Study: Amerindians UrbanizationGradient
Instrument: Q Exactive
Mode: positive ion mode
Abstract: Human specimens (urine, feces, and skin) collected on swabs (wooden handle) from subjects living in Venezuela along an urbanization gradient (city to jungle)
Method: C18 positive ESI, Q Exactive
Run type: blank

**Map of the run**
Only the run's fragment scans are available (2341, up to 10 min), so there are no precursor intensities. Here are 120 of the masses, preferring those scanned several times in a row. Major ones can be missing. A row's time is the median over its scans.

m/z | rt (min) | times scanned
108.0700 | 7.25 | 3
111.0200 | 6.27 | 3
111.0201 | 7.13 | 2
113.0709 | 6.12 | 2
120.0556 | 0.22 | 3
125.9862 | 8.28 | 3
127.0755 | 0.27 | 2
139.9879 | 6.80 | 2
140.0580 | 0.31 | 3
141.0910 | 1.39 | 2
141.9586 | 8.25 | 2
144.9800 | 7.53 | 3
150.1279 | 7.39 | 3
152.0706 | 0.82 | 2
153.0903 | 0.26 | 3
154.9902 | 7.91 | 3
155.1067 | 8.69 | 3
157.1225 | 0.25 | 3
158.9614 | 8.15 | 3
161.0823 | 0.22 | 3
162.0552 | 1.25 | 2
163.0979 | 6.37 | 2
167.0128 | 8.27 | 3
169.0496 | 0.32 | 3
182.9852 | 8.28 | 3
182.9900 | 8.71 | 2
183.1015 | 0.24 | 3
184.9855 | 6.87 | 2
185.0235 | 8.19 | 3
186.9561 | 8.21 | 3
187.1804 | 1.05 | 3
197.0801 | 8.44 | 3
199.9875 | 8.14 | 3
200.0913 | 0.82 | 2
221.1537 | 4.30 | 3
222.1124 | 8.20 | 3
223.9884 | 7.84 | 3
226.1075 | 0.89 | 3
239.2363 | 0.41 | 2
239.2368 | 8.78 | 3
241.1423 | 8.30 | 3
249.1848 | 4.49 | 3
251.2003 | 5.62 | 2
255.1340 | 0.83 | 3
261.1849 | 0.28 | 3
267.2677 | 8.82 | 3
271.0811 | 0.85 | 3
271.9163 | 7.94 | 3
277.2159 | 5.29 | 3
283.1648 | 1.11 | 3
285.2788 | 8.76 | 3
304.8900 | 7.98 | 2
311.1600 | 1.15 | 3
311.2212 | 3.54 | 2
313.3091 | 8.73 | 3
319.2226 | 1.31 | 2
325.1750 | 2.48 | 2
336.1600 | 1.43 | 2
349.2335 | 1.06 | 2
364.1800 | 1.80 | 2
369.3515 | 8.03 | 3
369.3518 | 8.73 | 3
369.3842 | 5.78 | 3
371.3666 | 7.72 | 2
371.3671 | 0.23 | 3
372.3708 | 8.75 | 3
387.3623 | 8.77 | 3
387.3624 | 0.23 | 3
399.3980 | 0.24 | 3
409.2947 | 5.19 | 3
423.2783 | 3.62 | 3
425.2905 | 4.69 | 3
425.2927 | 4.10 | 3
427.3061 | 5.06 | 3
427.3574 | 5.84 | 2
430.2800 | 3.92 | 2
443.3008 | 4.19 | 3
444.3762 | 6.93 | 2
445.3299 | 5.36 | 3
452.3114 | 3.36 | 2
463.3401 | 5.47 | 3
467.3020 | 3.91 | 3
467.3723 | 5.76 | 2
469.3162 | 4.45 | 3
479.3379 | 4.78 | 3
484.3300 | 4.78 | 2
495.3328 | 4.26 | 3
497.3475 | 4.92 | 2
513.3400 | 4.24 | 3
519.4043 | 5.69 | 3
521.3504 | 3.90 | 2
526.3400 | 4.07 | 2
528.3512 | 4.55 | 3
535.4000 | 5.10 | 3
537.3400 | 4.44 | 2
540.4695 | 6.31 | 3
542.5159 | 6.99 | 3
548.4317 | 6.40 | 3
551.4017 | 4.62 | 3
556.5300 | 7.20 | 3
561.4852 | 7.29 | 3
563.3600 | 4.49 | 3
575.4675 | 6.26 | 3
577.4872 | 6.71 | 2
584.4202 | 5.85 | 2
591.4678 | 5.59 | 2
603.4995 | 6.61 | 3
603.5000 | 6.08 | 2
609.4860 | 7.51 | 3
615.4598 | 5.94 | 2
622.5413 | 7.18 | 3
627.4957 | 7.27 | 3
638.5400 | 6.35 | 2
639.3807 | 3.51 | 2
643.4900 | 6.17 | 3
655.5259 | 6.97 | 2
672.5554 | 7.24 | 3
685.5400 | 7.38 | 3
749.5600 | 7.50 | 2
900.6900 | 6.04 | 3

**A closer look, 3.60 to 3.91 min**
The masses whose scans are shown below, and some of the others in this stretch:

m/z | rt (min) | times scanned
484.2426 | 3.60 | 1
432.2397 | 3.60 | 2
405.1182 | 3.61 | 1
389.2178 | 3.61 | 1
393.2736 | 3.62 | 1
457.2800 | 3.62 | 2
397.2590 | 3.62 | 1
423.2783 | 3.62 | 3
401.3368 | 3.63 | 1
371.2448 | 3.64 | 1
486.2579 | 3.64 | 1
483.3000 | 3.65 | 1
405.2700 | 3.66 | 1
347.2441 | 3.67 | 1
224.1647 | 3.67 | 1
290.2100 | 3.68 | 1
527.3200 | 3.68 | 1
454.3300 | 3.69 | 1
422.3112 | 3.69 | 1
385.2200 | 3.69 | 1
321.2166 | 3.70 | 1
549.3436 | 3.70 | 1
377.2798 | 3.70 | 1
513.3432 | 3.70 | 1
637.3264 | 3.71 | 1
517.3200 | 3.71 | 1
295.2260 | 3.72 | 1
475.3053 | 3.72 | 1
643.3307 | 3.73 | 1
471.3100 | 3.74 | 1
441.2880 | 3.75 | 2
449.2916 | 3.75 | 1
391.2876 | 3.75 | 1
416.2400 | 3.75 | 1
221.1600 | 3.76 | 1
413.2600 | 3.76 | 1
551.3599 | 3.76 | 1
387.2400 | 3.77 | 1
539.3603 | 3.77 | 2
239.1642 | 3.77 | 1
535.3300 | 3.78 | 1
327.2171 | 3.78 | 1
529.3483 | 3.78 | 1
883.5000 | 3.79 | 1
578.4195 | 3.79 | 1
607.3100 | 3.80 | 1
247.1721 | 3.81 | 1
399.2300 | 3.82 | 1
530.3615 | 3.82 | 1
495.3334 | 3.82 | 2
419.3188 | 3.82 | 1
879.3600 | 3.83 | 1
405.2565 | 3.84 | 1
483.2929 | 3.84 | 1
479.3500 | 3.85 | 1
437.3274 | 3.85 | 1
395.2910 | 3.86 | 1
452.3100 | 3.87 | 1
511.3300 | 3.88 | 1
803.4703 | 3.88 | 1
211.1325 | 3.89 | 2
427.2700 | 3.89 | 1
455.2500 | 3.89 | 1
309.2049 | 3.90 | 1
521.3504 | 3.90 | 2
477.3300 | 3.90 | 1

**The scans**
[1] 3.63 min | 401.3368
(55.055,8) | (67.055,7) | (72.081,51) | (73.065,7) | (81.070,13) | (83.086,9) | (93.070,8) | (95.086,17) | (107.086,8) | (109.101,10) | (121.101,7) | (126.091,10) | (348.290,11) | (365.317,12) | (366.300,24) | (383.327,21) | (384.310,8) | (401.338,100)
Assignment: C22H45N2O4+; most likely C22H44N2O4 as [M+H]+. No structure assigned.
Assigned peaks: 55.055 C4H7+; 67.055 C5H7+; 72.081 C4H10N+; 73.065 C4H9O+; 81.070 C6H9+; 83.086 C6H11+; 93.070 C7H9+; 95.086 C7H11+; 107.086 C8H11+; 109.101 C8H13+; 126.091 C7H12NO+; 348.290 C22H38NO2+ loss of 2 H2O + NH3; 365.317 C22H41N2O2+ loss of 2 H2O; 366.300 C22H40NO3+ loss of H2O + NH3; 383.327 C22H43N2O3+ loss of H2O; 384.310 C22H42NO4+ loss of NH3; 401.338 precursor

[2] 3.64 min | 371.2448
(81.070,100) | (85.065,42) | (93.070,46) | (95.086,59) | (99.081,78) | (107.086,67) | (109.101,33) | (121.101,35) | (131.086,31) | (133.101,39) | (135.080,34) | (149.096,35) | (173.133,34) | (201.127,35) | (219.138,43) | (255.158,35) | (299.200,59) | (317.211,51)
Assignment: C20H35O6+; most likely C20H34O6 as [M+H]+. No structure assigned.
Assigned peaks: 81.070 C6H9+; 85.065 C5H9O+; 93.070 C7H9+; 95.086 C7H11+; 99.081 C6H11O+; 107.086 C8H11+; 109.101 C8H13+; 131.086 C10H11+; 135.080 C9H11O+; 149.096 C10H13O+; 173.133 C13H17+; 201.127 C14H17O+; 255.158 C14H23O4+ loss of C6H12O2; 299.200 C20H27O2+; 317.211 C20H29O3+ loss of 3 H2O

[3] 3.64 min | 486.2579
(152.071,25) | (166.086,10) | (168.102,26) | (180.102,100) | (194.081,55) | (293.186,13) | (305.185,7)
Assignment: C26H36N3O6+; most likely C26H35N3O6 as [M+H]+. No structure assigned.
Structure candidates for C26H35N3O6 [M+H]+, most likely first: CCC1C(=O)NC(Cc2[nH]c(Cc3[nH]c(C=O)c(C)c3CCC(=O)O)c(CCC(=O)O)c2C)C1C (in silico): 0.12; something else: 0.88
Assigned peaks: 152.071 C8H10NO2+; 166.086 C9H12NO2+; 168.102 C9H14NO2+; 180.102 C10H14NO2+; 194.081 C10H12NO3+; 293.186 C16H25N2O3+ loss of C10H11NO3; 305.185 C17H25N2O3+ loss of C9H11NO3

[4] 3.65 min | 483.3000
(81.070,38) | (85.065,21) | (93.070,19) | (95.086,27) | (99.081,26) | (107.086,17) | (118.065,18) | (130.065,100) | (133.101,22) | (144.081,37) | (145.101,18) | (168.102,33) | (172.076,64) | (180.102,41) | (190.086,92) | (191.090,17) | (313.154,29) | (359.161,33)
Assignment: Low-mass fragments fit 145.101 C11H13+, 144.081 C10H10N+, 130.065 C9H8N+, 118.065 C8H8N+, 107.086 C8H11+, 95.086 C7H11+, 93.070 C7H9+, 81.070 C6H9+. Possible markers: 130.065 (indole methylene). Candidate ion formulas, none certain: C32H39N2O2+, score 0.10.

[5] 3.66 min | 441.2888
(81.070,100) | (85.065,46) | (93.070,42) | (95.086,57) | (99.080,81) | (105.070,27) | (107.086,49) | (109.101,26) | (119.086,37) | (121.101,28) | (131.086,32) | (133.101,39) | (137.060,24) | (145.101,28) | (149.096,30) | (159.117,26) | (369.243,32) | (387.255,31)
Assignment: Low-mass fragments fit 159.117 C12H15+, 145.101 C11H13+, 131.086 C10H11+, 119.086 C9H11+, 109.101 C8H13+, 107.086 C8H11+, 105.070 C8H9+, 95.086 C7H11+, 93.070 C7H9+, 81.070 C6H9+. Candidate ion formulas, none certain: C30H37N2O+, score 0.09.

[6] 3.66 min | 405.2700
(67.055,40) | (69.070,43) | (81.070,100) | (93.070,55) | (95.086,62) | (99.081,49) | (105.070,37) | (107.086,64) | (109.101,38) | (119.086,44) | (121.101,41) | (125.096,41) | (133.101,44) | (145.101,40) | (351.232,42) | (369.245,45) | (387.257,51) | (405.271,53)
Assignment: Low-mass fragments fit 145.101 C11H13+, 119.086 C9H11+, 109.101 C8H13+, 107.086 C8H11+, 105.070 C8H9+, 95.086 C7H11+, 93.070 C7H9+, 81.070 C6H9+, 69.070 C5H9+, 67.055 C5H7+.

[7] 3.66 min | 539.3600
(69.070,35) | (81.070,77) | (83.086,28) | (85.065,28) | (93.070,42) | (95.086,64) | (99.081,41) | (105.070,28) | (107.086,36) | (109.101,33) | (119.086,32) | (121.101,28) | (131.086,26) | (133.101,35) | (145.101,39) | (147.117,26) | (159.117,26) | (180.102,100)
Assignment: Low-mass fragments fit 159.117 C12H15+, 145.101 C11H13+, 131.086 C10H11+, 119.086 C9H11+, 109.101 C8H13+, 107.086 C8H11+, 105.070 C8H9+, 95.086 C7H11+, 93.070 C7H9+, 83.086 C6H11+, 81.070 C6H9+, 69.070 C5H9+.

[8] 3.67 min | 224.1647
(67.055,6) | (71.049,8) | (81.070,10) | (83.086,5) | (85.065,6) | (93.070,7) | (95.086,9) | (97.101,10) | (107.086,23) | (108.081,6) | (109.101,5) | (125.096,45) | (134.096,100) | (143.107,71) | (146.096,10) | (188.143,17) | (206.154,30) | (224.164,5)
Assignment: Ion formula C13H22NO2+; adduct and structure open.
Assigned peaks: 67.055 C5H7+ loss of C8H15NO2; 71.049 C4H7O+ loss of C9H15NO; 81.070 C6H9+ loss of C7H13NO2; 83.086 C6H11+ loss of C7H11NO2; 85.065 C5H9O+ loss of C8H13NO; 93.070 C7H9+ loss of C6H13NO2; 95.086 C7H11+ loss of C6H11NO2; 97.101 C7H13+ loss of C6H9NO2; 107.086 C8H11+ loss of C5H11NO2; 108.081 C7H10N+ loss of C6H12O2; 109.101 C8H13+ loss of C5H9NO2; 125.096 C8H13O+ loss of C5H9NO; 134.096 C9H12N+ loss of C4H10O2; 143.107 C8H15O2+ loss of C5H7N; 146.096 C10H12N+; 188.143 C13H18N+ loss of 2 H2O; 206.154 C13H20NO+ loss of H2O; 224.164 precursor

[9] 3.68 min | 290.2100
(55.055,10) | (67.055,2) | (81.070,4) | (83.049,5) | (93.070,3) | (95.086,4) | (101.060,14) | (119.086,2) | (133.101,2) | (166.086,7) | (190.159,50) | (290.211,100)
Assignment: Tentative composition C18H28NO2+.
Assigned peaks: 55.055 C4H7+; 67.055 C5H7+; 81.070 C6H9+; 83.049 C5H7O+; 93.070 C7H9+ loss of C11H19NO2; 95.086 C7H11+ loss of C11H17NO2; 101.060 C5H9O2+ loss of C13H19N; 119.086 C9H11+ loss of C9H17NO2; 166.086 C9H12NO2+ loss of C9H16; 190.159 C13H20N+ loss of C5H8O2; 290.211 precursor

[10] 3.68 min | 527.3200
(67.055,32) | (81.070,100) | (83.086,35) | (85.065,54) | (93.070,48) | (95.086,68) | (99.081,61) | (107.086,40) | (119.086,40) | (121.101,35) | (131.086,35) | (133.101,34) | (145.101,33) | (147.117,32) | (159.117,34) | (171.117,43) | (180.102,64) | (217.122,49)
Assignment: Low-mass fragments fit 171.117 C13H15+, 159.117 C12H15+, 145.101 C11H13+, 131.086 C10H11+, 119.086 C9H11+, 107.086 C8H11+, 95.086 C7H11+, 93.070 C7H9+, 83.086 C6H11+, 81.070 C6H9+, 67.055 C5H7+.

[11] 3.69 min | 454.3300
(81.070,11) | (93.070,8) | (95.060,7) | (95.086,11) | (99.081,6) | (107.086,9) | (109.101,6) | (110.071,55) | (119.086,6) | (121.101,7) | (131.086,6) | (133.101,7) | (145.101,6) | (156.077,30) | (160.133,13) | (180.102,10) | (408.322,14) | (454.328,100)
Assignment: Low-mass fragments fit 145.101 C11H13+, 131.086 C10H11+, 119.086 C9H11+, 109.101 C8H13+, 107.086 C8H11+, 95.086 C7H11+, 95.060 C5H7N2+, 93.070 C7H9+, 81.070 C6H9+. Candidate ion formulas, none certain: C24H44N3O5+, score 0.20.

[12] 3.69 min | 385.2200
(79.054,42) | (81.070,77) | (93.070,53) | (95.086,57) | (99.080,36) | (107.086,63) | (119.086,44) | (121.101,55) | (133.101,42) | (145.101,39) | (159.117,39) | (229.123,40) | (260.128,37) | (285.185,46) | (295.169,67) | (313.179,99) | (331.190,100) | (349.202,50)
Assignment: Tentative composition C20H33O7+. This ion alone may not settle the call.
Assigned peaks: 79.054 C6H7+; 81.070 C6H9+; 93.070 C7H9+; 95.086 C7H11+; 99.080 C6H11O+; 107.086 C8H11+; 119.086 C9H11+; 145.101 C11H13+; 159.117 C12H15+; 285.185 C19H25O2+; 295.169 C20H23O2+; 313.179 C20H25O3+; 331.190 C20H27O4+ loss of 3 H2O; 349.202 C20H29O5+ loss of 2 H2O

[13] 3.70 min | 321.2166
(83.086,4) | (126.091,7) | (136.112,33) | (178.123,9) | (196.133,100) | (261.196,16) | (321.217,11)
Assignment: Tentative composition C18H29N2O3+.
Assigned peaks: 83.086 C6H11+; 126.091 C7H12NO+ loss of C11H17NO2; 136.112 C9H14N+ loss of C9H15NO3; 178.123 C11H16NO+ loss of C7H13NO2; 196.133 C11H18NO2+ loss of C7H11NO; 261.196 C16H25N2O+ loss of C2H4O2; 321.217 precursor

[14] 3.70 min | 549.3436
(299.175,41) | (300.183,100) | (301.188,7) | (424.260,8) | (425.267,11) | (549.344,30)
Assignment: Tentative composition C32H45N4O4+. This ion alone may not settle the call.
Assigned peaks: 299.175 C18H23N2O2+; 300.183 C18H24N2O2+•; 424.260 C25H34N3O3+ loss of C7H11NO; 425.267 C27H37O4+ loss of C5H8N4; 549.344 precursor

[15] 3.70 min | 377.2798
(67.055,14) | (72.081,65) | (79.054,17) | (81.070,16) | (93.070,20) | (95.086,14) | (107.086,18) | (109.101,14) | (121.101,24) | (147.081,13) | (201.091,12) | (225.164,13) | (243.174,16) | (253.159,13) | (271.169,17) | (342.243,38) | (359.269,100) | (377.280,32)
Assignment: C22H37N2O3+; most likely C22H36N2O3 as [M+H]+. No structure assigned.
Assigned peaks: 67.055 C5H7+; 72.081 C4H10N+; 79.054 C6H7+; 81.070 C6H9+; 93.070 C7H9+; 95.086 C7H11+; 107.086 C8H11+; 109.101 C8H13+; 147.081 C10H11O+; 201.091 C13H13O2+; 243.174 C17H23O+ loss of C5H14N2O2; 342.243 C22H32NO2+ loss of H2O + NH3; 359.269 C22H35N2O2+ loss of H2O; 377.280 precursor

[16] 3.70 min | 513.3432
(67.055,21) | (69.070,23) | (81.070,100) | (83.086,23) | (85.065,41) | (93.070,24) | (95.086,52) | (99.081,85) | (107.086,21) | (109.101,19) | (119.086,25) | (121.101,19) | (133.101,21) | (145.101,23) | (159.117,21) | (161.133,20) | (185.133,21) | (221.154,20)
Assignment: C28H49O8+; most likely C28H48O8 as [M+H]+. No structure assigned. A better scan would help confirm this.
Assigned peaks: 67.055 C5H7+; 69.070 C5H9+; 81.070 C6H9+; 83.086 C6H11+; 85.065 C5H9O+; 93.070 C7H9+; 95.086 C7H11+; 99.081 C6H11O+; 107.086 C8H11+; 109.101 C8H13+; 119.086 C9H11+; 145.101 C11H13+; 159.117 C12H15+; 161.133 C12H17+; 185.133 C14H17+; 221.154 C14H21O2+

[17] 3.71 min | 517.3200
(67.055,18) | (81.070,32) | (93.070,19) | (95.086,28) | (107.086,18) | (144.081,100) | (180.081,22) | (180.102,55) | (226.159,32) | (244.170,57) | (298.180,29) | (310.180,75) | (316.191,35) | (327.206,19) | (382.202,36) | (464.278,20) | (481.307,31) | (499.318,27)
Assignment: Low-mass fragments fit 144.081 C10H10N+, 107.086 C8H11+, 95.086 C7H11+, 93.070 C7H9+, 81.070 C6H9+, 67.055 C5H7+.

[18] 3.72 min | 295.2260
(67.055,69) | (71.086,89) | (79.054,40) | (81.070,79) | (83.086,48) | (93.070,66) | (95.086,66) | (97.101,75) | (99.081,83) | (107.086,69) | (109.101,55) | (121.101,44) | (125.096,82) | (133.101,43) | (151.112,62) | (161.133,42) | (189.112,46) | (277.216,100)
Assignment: Ion formula C18H31O3+; adduct and structure open.
Assigned peaks: 67.055 C5H7+; 71.086 C5H11+; 79.054 C6H7+; 81.070 C6H9+; 83.086 C6H11+; 93.070 C7H9+; 95.086 C7H11+; 97.101 C7H13+ loss of C11H18O3; 99.081 C6H11O+ loss of C12H20O2; 107.086 C8H11+ loss of C10H20O3; 109.101 C8H13+ loss of C10H18O3; 125.096 C8H13O+ loss of C10H18O2; 151.112 C10H15O+ loss of C8H16O2; 161.133 C12H17+ loss of C6H14O3; 277.216 C18H29O2+ loss of H2O

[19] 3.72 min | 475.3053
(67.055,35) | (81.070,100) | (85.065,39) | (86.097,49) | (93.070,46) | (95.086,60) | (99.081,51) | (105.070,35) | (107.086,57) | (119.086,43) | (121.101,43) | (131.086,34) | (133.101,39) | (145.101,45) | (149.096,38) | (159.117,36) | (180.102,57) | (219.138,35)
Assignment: Low-mass fragments fit 159.117 C12H15+, 145.101 C11H13+, 131.086 C10H11+, 119.086 C9H11+, 107.086 C8H11+, 105.070 C8H9+, 95.086 C7H11+, 93.070 C7H9+, 86.097 C5H12N+, 81.070 C6H9+, 67.055 C5H7+. Possible markers: 86.097 (leucine or isoleucine immonium).

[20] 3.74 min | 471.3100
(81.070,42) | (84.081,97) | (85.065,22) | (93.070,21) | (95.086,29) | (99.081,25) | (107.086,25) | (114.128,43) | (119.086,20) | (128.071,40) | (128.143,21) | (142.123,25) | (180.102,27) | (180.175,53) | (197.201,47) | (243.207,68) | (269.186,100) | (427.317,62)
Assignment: Low-mass fragments fit 128.143 C8H18N+, 119.086 C9H11+, 114.128 C7H16N+, 107.086 C8H11+, 95.086 C7H11+, 93.070 C7H9+, 84.081 C5H10N+, 81.070 C6H9+. Possible markers: 84.081 (lysine or pipecolate immonium).

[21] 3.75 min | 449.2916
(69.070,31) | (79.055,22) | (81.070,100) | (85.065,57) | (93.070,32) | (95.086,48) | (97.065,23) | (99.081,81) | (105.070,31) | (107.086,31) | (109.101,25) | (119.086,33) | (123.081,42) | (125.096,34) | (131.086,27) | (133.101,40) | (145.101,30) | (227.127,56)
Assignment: Ion formula C26H41O6+; adduct and structure open.
Assigned peaks: 69.070 C5H9+; 79.055 C6H7+; 81.070 C6H9+; 85.065 C5H9O+; 93.070 C7H9+; 95.086 C7H11+; 97.065 C6H9O+; 99.081 C6H11O+; 105.070 C8H9+; 107.086 C8H11+; 109.101 C8H13+; 119.086 C9H11+; 123.081 C8H11O+; 125.096 C8H13O+; 131.086 C10H11+; 145.101 C11H13+; 227.127 C12H19O4+

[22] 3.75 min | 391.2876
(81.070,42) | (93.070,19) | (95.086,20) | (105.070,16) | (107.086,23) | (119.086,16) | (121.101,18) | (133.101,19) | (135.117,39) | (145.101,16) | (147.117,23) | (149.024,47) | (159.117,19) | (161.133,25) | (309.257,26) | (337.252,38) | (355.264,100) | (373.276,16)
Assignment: [M+H]+ of C24H38O4; probably 12-Ketolithocholic acid, CC(CCC(=O)O)C1CCC2C3CCC4CC(O)CCC4(C)C3CC(=O)C12C or a near isomer. Class: Steroids and steroid derivatives.
Structure candidates for C24H38O4 [M+H]+, most likely first: 12-Ketolithocholic acid, CC(CCC(=O)O)C1CCC2C3CCC4CC(O)CCC4(C)C3CC(=O)C12C: 0.27; 3beta-Hydroxy-11-oxo-5beta-cholan-24-oic Acid, CC(CCC(=O)O)C1CCC2C3CCC4CC(O)CCC4(C)C3C(=O)CC12C: 0.12; 3alpha,7beta-Dihydroxy-5beta-chol-22-en-24-oic Acid, CC(C=CC(=O)O)C1CCC2C3C(O)CC4CC(O)CCC4(C)C3CCC12C: 0.06; 7beta-Hydroxy-12-oxo-5beta-cholan-24-oic Acid, CC(CCC(=O)O)C1CCC2C3C(O)CC4CCCCC4(C)C3CC(=O)C12C: 0.05; something else: 0.50
Assigned peaks: 81.070 C6H9+; 93.070 C7H9+; 95.086 C7H11+; 105.070 C8H9+; 107.086 C8H11+; 119.086 C9H11+; 145.101 C11H13+; 149.024 C8H5O3+; 159.117 C12H15+; 161.133 C12H17+; 309.257 C23H33+; 337.252 C24H33O+ loss of 3 H2O; 355.264 C24H35O2+ loss of 2 H2O; 373.276 C24H37O3+ loss of H2O

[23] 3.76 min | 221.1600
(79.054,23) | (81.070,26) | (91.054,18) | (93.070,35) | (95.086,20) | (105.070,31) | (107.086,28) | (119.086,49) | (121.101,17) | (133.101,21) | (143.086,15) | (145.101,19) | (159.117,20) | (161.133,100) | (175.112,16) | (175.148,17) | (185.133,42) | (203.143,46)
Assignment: No confident match or formula.

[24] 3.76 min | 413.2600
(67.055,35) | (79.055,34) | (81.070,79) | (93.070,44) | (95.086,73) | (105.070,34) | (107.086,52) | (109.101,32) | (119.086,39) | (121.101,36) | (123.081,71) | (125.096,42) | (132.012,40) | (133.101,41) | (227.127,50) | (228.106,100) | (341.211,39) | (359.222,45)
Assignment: Low-mass fragments fit 119.086 C9H11+, 109.101 C8H13+, 107.086 C8H11+, 105.070 C8H9+, 95.086 C7H11+, 93.070 C7H9+, 81.070 C6H9+, 79.055 C6H7+, 67.055 C5H7+.

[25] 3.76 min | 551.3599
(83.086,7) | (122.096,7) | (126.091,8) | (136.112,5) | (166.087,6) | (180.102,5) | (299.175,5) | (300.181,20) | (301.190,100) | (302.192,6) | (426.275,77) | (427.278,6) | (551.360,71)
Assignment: Tentative composition C32H47N4O4+.
Assigned peaks: 83.086 C6H11+; 122.096 C8H12N+; 126.091 C7H12NO+; 136.112 C9H14N+; 166.087 C9H12NO2+; 180.102 C10H14NO2+; 299.175 C18H23N2O2+; 300.181 C13H24N4O4+•; 301.190 C18H25N2O2+; 426.275 C25H36N3O3+ loss of C7H11NO; 551.360 precursor

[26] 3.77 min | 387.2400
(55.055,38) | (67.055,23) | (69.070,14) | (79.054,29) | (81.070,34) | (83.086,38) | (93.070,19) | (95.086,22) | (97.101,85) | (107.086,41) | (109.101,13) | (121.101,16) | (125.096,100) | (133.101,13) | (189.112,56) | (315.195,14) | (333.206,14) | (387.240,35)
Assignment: Tentative composition C20H35O7+.
Assigned peaks: 55.055 C4H7+; 67.055 C5H7+; 69.070 C5H9+; 79.054 C6H7+; 81.070 C6H9+; 83.086 C6H11+; 93.070 C7H9+; 95.086 C7H11+; 97.101 C7H13+; 107.086 C8H11+; 109.101 C8H13+; 125.096 C8H13O+; 189.112 C9H17O4+ loss of C11H18O3; 315.195 C20H27O3+; 333.206 C20H29O4+ loss of 3 H2O; 387.240 precursor

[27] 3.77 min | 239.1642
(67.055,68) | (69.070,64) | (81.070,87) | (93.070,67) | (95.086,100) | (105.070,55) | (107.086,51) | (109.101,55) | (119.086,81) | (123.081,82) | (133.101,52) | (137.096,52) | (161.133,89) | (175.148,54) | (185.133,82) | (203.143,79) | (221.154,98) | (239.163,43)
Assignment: Ion formula C14H23O3+; adduct and structure open.
Assigned peaks: 67.055 C5H7+ loss of C9H16O3; 69.070 C5H9+ loss of C9H14O3; 81.070 C6H9+ loss of C8H14O3; 93.070 C7H9+ loss of C7H14O3; 95.086 C7H11+ loss of C7H12O3; 105.070 C8H9+ loss of C6H14O3; 107.086 C8H11+ loss of C6H12O3; 109.101 C8H13+ loss of C6H10O3; 119.086 C9H11+ loss of C5H12O3; 123.081 C8H11O+ loss of C6H12O2; 137.096 C9H13O+ loss of C5H10O2; 161.133 C12H17+ loss of C2H6O3; 175.148 C13H19+ loss of CH2O2 + H2O; 185.133 C14H17+ loss of 3 H2O; 203.143 C14H19O+ loss of 2 H2O; 221.154 C14H21O2+ loss of H2O; 239.163 precursor

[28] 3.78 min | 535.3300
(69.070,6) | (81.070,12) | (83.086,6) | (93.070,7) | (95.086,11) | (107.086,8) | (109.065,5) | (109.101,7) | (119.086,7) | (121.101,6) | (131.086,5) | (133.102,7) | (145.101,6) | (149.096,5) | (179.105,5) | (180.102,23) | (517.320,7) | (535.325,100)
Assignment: Neutral losses: H2O to 517.320. Low-mass fragments fit 145.101 C11H13+, 131.086 C10H11+, 119.086 C9H11+, 109.101 C8H13+, 107.086 C8H11+, 95.086 C7H11+, 93.070 C7H9+, 83.086 C6H11+, 81.070 C6H9+, 69.070 C5H9+. Candidate ion formulas, none certain: C36H43N2O2+, score 0.08.

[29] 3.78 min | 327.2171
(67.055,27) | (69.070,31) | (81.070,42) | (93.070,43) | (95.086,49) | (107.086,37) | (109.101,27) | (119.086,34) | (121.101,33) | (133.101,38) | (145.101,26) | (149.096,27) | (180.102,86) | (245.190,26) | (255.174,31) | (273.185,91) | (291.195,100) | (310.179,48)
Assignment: Ion formula C18H31O5+; adduct and structure open.
Assigned peaks: 67.055 C5H7+; 69.070 C5H9+; 81.070 C6H9+; 93.070 C7H9+; 95.086 C7H11+; 107.086 C8H11+; 109.101 C8H13+; 119.086 C9H11+; 145.101 C11H13+; 149.096 C10H13O+ loss of C8H18O4; 245.190 C17H25O+; 255.174 C18H23O+; 273.185 C18H25O2+ loss of 3 H2O; 291.195 C18H27O3+ loss of 2 H2O

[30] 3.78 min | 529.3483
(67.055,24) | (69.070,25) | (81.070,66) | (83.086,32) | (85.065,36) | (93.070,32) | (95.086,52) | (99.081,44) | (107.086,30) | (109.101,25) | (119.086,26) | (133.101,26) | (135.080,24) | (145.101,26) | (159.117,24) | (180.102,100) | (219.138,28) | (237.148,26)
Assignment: Tentative composition C30H50NaO6+. This ion alone may not settle the call.
Assigned peaks: 67.055 C5H7+; 69.070 C5H9+; 81.070 C6H9+; 83.086 C6H11+; 85.065 C5H9O+; 93.070 C7H9+; 95.086 C7H11+; 99.081 C6H11O+; 107.086 C8H11+; 109.101 C8H13+; 119.086 C9H11+; 135.080 C9H11O+; 145.101 C11H13+; 159.117 C12H15+; 219.138 C14H19O2+

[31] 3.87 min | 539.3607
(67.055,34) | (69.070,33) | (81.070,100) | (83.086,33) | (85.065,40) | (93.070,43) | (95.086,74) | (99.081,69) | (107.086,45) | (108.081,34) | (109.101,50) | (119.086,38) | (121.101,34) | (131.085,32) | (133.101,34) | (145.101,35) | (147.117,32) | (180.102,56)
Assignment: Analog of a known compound (CC(CC(O)C(C)(O)C1CCC2(O)C3=CC(=O)C4CC(O)C(O)CC4(C)C3CCC12C)C(C)(O)CO); mass difference +28.0313, +C2H4. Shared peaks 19, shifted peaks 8. That gives C30H50O8 ([M+H]+). The formula is firmer than the structure.
Assigned peaks: 67.055 C5H7+; 81.070 C6H9+; 83.086 C6H11+; 85.065 C5H9O+; 93.070 C7H9+; 95.086 C7H11+; 99.081 C6H11O+; 107.086 C8H11+; 109.101 C8H13+; 119.086 C9H11+; 131.085 C10H11+; 145.101 C11H13+

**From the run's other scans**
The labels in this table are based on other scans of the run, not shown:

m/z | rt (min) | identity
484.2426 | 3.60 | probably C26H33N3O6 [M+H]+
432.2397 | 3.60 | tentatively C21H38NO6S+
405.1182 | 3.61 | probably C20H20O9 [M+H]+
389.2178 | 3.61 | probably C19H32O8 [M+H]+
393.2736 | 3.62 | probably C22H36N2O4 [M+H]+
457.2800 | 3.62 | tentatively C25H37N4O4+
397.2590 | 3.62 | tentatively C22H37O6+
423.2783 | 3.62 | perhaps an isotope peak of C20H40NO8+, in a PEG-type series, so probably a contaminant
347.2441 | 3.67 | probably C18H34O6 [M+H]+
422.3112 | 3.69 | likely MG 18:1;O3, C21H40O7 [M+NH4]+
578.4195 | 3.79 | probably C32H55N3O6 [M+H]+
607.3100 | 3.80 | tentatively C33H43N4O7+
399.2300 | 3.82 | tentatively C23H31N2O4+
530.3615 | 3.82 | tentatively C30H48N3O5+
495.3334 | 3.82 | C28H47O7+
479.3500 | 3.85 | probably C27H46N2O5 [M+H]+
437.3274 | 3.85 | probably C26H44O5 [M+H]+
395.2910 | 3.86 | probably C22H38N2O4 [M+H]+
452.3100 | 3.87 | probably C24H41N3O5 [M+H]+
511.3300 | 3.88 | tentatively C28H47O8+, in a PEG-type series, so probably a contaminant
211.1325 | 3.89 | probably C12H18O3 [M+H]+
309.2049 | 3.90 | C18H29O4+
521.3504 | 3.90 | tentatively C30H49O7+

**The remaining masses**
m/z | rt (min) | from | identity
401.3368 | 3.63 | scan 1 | probably C22H44N2O4 [M+H]+
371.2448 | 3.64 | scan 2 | probably C20H34O6 [M+H]+
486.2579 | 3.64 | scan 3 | probably C26H35N3O6 [M+H]+
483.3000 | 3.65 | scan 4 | unknown
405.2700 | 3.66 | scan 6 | unknown
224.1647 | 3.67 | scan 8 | C13H22NO2+
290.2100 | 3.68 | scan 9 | tentatively C18H28NO2+
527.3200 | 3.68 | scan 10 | unknown
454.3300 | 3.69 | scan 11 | unknown
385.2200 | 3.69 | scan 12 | tentatively C20H33O7+
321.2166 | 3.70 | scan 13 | tentatively C18H29N2O3+
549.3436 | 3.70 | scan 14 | tentatively C32H45N4O4+
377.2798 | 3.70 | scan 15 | probably C22H36N2O3 [M+H]+
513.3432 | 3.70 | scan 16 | probably C28H48O8 [M+H]+
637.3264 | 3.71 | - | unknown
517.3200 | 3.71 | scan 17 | unknown
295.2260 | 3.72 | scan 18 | C18H31O3+
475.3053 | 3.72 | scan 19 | unknown
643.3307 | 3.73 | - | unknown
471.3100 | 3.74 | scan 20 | unknown
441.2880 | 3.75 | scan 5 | unknown
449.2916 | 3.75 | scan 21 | C26H41O6+
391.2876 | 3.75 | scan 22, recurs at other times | likely 12-Ketolithocholic acid or an isomer, C24H38O4 [M+H]+ (perhaps background, or a peak's tail)
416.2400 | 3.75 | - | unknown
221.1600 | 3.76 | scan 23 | unknown
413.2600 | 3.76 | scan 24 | unknown
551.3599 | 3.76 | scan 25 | tentatively C32H47N4O4+
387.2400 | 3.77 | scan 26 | tentatively C20H35O7+
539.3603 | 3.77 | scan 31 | probably C30H50O8 [M+H]+
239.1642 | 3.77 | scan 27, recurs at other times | C14H23O3+ (perhaps background, or a peak's tail)
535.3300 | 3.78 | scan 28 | unknown
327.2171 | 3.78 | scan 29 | C18H31O5+
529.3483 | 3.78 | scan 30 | tentatively C30H50NaO6+
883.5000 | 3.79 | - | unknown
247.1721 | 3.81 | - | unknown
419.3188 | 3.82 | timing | probably [M+H-H2O]+ of the molecule that gives 437.3274 (C26H44O5)
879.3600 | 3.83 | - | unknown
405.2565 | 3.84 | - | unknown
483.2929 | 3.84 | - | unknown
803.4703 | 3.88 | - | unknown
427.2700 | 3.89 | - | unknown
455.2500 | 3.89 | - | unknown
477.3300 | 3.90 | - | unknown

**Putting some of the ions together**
- At 3.85 min, 2 masses probably come from one molecule, C26H44O5: 437.3274 [M+H]+ and 419.3188 [M+H-H2O]+.